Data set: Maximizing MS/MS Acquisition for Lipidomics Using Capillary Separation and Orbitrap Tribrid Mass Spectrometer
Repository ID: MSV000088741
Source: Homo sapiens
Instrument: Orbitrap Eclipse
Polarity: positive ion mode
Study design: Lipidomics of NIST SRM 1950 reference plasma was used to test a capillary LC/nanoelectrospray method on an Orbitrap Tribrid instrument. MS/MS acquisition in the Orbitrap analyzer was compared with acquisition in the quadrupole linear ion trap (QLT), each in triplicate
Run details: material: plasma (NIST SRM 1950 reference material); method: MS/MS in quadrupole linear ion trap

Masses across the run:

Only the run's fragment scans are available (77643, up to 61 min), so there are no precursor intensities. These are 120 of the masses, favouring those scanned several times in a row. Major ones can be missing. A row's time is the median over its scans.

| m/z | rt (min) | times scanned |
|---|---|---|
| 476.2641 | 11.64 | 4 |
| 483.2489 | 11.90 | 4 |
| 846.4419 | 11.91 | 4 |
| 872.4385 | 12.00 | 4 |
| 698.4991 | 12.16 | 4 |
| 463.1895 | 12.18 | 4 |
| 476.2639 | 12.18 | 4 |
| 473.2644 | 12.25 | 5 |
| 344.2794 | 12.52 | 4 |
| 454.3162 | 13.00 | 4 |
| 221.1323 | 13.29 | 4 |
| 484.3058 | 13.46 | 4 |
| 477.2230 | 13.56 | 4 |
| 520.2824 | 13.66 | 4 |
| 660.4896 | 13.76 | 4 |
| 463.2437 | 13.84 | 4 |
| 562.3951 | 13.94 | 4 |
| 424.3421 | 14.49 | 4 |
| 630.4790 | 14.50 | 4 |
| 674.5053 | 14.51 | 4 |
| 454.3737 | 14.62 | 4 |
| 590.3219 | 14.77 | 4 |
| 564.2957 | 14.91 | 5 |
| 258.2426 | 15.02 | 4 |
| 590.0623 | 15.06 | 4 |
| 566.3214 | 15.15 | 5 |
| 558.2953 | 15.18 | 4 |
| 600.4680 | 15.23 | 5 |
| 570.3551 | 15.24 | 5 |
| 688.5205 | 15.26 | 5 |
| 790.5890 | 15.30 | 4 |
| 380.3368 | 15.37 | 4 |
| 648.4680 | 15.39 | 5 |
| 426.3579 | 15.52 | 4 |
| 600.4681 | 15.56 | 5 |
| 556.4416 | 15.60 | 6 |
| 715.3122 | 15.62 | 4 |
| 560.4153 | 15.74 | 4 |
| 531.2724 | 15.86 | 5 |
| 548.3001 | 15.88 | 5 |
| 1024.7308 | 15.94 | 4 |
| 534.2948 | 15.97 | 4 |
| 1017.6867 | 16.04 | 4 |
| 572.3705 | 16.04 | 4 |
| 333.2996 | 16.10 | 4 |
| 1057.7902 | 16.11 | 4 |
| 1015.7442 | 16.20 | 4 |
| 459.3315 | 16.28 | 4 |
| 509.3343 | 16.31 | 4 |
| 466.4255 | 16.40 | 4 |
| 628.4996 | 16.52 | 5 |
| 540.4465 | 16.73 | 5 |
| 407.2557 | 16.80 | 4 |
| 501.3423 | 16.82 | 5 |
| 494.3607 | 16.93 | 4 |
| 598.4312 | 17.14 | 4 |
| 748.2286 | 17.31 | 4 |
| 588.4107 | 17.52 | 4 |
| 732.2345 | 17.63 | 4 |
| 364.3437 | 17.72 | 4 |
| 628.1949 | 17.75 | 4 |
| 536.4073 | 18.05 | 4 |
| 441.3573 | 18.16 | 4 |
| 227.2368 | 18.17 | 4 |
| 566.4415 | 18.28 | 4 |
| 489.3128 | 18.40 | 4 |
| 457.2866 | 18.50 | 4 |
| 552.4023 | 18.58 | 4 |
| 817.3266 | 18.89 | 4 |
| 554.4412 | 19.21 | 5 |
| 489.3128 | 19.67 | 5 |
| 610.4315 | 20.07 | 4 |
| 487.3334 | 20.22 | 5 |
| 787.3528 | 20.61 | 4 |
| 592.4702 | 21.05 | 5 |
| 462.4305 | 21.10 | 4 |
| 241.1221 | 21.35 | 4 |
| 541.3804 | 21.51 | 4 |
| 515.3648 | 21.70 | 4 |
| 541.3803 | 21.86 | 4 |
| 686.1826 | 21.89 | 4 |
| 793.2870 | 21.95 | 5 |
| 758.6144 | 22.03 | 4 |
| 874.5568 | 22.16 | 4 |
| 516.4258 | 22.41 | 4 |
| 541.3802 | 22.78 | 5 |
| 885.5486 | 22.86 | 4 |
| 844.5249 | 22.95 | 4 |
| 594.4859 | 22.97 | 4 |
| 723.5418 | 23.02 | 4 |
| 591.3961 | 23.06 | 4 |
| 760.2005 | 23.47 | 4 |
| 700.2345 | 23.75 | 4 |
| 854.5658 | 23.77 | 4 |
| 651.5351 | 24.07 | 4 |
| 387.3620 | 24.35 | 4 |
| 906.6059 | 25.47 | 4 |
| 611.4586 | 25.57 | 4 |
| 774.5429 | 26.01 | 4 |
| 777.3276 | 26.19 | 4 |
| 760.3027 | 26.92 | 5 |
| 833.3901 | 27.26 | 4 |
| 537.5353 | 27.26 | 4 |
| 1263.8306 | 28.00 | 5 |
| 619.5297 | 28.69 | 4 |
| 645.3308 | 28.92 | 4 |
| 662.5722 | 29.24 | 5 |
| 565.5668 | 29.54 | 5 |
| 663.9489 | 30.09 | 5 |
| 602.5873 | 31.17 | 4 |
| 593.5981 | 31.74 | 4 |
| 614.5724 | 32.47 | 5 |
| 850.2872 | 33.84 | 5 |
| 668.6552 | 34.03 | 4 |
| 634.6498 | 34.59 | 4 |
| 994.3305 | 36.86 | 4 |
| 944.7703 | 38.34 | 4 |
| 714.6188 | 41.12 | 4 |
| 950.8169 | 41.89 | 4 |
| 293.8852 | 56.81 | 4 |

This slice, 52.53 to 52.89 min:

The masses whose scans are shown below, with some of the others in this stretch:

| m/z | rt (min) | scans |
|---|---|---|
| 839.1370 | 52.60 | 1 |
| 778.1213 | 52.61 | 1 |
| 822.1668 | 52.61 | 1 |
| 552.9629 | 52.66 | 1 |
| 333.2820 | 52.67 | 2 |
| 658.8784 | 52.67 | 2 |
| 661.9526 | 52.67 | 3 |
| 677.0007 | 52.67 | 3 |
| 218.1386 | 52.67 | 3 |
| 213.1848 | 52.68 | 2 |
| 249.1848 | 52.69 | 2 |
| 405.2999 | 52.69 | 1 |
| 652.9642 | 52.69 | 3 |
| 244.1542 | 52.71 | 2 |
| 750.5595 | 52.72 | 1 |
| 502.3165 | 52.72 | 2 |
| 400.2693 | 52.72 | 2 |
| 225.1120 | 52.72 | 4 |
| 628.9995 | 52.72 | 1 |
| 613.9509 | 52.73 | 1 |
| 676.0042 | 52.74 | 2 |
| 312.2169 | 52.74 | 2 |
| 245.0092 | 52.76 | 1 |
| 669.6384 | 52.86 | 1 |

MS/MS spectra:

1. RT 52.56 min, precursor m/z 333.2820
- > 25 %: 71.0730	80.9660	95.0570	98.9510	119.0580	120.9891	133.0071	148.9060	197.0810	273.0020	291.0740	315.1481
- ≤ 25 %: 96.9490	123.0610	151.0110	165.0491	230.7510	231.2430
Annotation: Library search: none. No formula scored well.

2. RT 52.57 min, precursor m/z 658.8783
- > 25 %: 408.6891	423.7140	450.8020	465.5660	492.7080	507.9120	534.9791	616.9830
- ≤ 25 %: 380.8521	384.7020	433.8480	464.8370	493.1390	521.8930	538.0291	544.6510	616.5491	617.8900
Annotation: Reads as inorganic or metal-containing ion.

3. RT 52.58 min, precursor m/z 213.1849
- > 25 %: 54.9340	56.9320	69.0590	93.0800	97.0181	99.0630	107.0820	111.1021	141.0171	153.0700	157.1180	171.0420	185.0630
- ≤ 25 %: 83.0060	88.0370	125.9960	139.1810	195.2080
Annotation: Tentative composition C13H25O2+. Much of the strong signal is not assigned to this ion.

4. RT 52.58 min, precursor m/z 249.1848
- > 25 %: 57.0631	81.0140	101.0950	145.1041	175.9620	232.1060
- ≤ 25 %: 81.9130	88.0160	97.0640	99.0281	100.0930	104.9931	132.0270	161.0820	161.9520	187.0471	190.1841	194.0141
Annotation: Tentative composition C16H25O2+. May be an in-source fragment. Much of the strong signal is not assigned to this ion.

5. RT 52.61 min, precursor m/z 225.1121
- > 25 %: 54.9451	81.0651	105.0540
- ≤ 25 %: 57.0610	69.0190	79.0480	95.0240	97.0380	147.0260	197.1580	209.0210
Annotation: Composition C12H17O4+; not identified further. This scan alone may not settle the call.

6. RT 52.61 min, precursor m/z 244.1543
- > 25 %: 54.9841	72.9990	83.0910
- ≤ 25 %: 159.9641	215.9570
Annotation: Composition C12H22NO4+; not identified further. This scan alone may not settle the call. Much of the strong signal is not assigned to this ion.

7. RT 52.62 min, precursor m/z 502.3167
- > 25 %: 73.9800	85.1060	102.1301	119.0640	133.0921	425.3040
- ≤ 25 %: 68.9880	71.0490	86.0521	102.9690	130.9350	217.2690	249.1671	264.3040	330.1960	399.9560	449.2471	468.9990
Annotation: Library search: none. No formula scored well.

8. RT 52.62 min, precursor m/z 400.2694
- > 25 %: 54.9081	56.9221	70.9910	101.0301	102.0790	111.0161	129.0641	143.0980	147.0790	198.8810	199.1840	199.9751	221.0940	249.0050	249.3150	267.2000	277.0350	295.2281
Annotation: Tentative composition C21H38NO6+. Much of the strong signal is not assigned to this ion.

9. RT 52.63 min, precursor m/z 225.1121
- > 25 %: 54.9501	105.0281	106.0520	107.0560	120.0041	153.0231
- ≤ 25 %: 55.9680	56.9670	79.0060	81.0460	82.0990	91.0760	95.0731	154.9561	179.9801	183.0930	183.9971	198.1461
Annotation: Composition C12H17O4+; not identified further. This scan alone may not settle the call. Much of the strong signal is not assigned to this ion.

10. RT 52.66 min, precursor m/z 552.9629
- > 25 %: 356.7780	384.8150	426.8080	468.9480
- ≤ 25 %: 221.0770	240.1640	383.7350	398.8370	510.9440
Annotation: Reads as inorganic or metal-containing ion.

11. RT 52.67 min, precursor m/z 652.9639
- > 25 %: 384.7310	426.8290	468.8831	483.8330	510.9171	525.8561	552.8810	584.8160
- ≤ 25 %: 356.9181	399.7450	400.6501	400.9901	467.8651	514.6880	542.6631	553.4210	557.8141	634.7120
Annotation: Reads as inorganic or metal-containing ion.

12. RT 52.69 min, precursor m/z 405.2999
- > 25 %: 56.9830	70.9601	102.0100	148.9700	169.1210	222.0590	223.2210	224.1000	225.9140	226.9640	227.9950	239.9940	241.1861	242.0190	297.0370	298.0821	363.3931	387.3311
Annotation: Tentative composition C25H41O4+. Much of the strong signal is not assigned to this ion.

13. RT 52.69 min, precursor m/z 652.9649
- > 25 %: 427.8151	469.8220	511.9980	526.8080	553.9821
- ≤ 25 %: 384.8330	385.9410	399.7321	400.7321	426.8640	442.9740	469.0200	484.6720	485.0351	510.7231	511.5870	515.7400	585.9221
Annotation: Reads as inorganic or metal-containing ion.

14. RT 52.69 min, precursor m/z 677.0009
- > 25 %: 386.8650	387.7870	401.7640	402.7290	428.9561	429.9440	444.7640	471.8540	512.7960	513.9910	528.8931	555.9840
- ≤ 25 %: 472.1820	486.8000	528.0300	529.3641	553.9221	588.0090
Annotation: Reads as inorganic or metal-containing ion.

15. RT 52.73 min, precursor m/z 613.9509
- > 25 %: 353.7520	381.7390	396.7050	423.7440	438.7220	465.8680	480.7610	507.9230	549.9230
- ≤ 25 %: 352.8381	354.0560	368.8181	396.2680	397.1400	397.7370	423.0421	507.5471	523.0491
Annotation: Reads as inorganic or metal-containing ion.

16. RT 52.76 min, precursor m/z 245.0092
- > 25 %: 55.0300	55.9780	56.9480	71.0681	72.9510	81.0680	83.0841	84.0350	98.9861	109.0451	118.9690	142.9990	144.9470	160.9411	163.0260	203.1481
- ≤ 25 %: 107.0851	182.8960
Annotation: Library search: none. No formula scored well.

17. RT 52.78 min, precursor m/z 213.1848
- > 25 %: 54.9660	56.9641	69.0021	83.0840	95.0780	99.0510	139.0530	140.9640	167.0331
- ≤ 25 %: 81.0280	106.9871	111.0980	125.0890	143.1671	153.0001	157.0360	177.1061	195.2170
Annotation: Tentative composition C13H25O2+. Much of the strong signal is not assigned to this ion.

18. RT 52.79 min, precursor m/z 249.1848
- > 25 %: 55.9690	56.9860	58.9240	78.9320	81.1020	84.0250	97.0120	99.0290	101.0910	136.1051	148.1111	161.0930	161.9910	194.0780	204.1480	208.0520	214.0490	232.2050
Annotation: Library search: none. No formula scored well.

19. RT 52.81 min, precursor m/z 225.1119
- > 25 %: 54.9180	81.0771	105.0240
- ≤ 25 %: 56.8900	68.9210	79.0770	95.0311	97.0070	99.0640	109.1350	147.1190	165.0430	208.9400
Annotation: Composition C12H17O4+; not identified further. This scan alone may not settle the call. Much of the strong signal is not assigned to this ion.

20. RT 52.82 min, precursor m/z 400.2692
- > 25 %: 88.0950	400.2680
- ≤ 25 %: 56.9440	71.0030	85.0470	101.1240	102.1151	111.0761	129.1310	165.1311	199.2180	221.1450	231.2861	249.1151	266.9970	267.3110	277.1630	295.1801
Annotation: Tentative composition C21H38NO6+. Much of the strong signal is not assigned to this ion.

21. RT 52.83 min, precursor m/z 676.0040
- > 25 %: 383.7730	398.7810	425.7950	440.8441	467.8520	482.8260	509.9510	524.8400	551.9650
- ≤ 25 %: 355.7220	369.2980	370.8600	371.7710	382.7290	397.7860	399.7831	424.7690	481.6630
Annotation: Reads as inorganic or metal-containing ion.

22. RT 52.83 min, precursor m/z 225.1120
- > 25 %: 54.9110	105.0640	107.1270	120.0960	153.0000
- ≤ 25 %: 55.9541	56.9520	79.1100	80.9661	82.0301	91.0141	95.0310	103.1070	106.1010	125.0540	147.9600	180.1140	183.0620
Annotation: Composition C12H17O4+; not identified further. This scan alone may not settle the call. Much of the strong signal is not assigned to this ion.

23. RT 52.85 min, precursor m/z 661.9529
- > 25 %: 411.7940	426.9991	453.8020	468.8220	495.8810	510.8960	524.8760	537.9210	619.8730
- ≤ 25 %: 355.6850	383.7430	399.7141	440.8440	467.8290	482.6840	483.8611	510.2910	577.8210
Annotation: Reads as inorganic or metal-containing ion.

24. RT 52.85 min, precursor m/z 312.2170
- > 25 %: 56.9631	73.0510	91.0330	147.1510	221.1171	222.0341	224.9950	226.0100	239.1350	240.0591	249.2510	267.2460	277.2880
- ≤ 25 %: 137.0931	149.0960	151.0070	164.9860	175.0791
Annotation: Tentative composition C17H30NO4+. Much of the strong signal is not assigned to this ion.

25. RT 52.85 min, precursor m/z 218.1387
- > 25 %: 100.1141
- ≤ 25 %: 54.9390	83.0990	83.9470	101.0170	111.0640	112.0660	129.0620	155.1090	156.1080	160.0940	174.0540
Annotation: Tentative composition C10H20NO4+. Much of the strong signal is not assigned to this ion.

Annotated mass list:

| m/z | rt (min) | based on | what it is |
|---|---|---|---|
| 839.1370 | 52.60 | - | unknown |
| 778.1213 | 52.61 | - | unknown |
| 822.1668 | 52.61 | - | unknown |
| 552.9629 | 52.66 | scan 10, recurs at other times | probably an inorganic or metal-containing ion (perhaps background, or a peak's tail) |
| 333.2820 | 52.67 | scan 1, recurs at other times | unknown (perhaps background, or a peak's tail) |
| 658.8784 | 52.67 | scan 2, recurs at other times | probably an inorganic or metal-containing ion (perhaps background, or a peak's tail) |
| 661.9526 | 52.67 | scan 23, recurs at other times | probably an inorganic or metal-containing ion (perhaps background, or a peak's tail) |
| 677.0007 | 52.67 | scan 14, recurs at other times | probably an inorganic or metal-containing ion (perhaps background, or a peak's tail) |
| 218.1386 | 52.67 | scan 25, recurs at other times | tentatively C10H20NO4+ (the spectrum may be mixed) (perhaps background, or a peak's tail) |
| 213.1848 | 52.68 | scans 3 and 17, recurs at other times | tentatively C13H25O2+ (the spectrum may be mixed) (perhaps background, or a peak's tail) |
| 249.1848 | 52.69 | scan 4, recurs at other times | tentatively C16H25O2+ (the spectrum may be mixed) (perhaps background, or a peak's tail) |
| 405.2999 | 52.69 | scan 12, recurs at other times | tentatively C25H41O4+ (the spectrum may be mixed) (perhaps background, or a peak's tail) |
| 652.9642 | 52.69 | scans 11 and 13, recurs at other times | probably an inorganic or metal-containing ion (perhaps background, or a peak's tail) |
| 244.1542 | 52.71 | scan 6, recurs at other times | probably C12H22NO4+ (the spectrum may be mixed) (perhaps background, or a peak's tail) |
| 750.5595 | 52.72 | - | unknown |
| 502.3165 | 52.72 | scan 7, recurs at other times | unknown (perhaps background, or a peak's tail) |
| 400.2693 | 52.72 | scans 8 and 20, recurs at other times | tentatively C21H38NO6+ (the spectrum may be mixed) (perhaps background, or a peak's tail) |
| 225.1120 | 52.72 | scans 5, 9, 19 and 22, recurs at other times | probably C12H17O4+ (perhaps background, or a peak's tail) |
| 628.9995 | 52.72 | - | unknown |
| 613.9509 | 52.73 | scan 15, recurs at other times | probably an inorganic or metal-containing ion (perhaps background, or a peak's tail) |
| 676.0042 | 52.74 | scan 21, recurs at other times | probably an inorganic or metal-containing ion (perhaps background, or a peak's tail) |
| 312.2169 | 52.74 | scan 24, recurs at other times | tentatively C17H30NO4+ (the spectrum may be mixed) (perhaps background, or a peak's tail) |
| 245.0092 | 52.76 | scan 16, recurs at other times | unknown (perhaps background, or a peak's tail) |
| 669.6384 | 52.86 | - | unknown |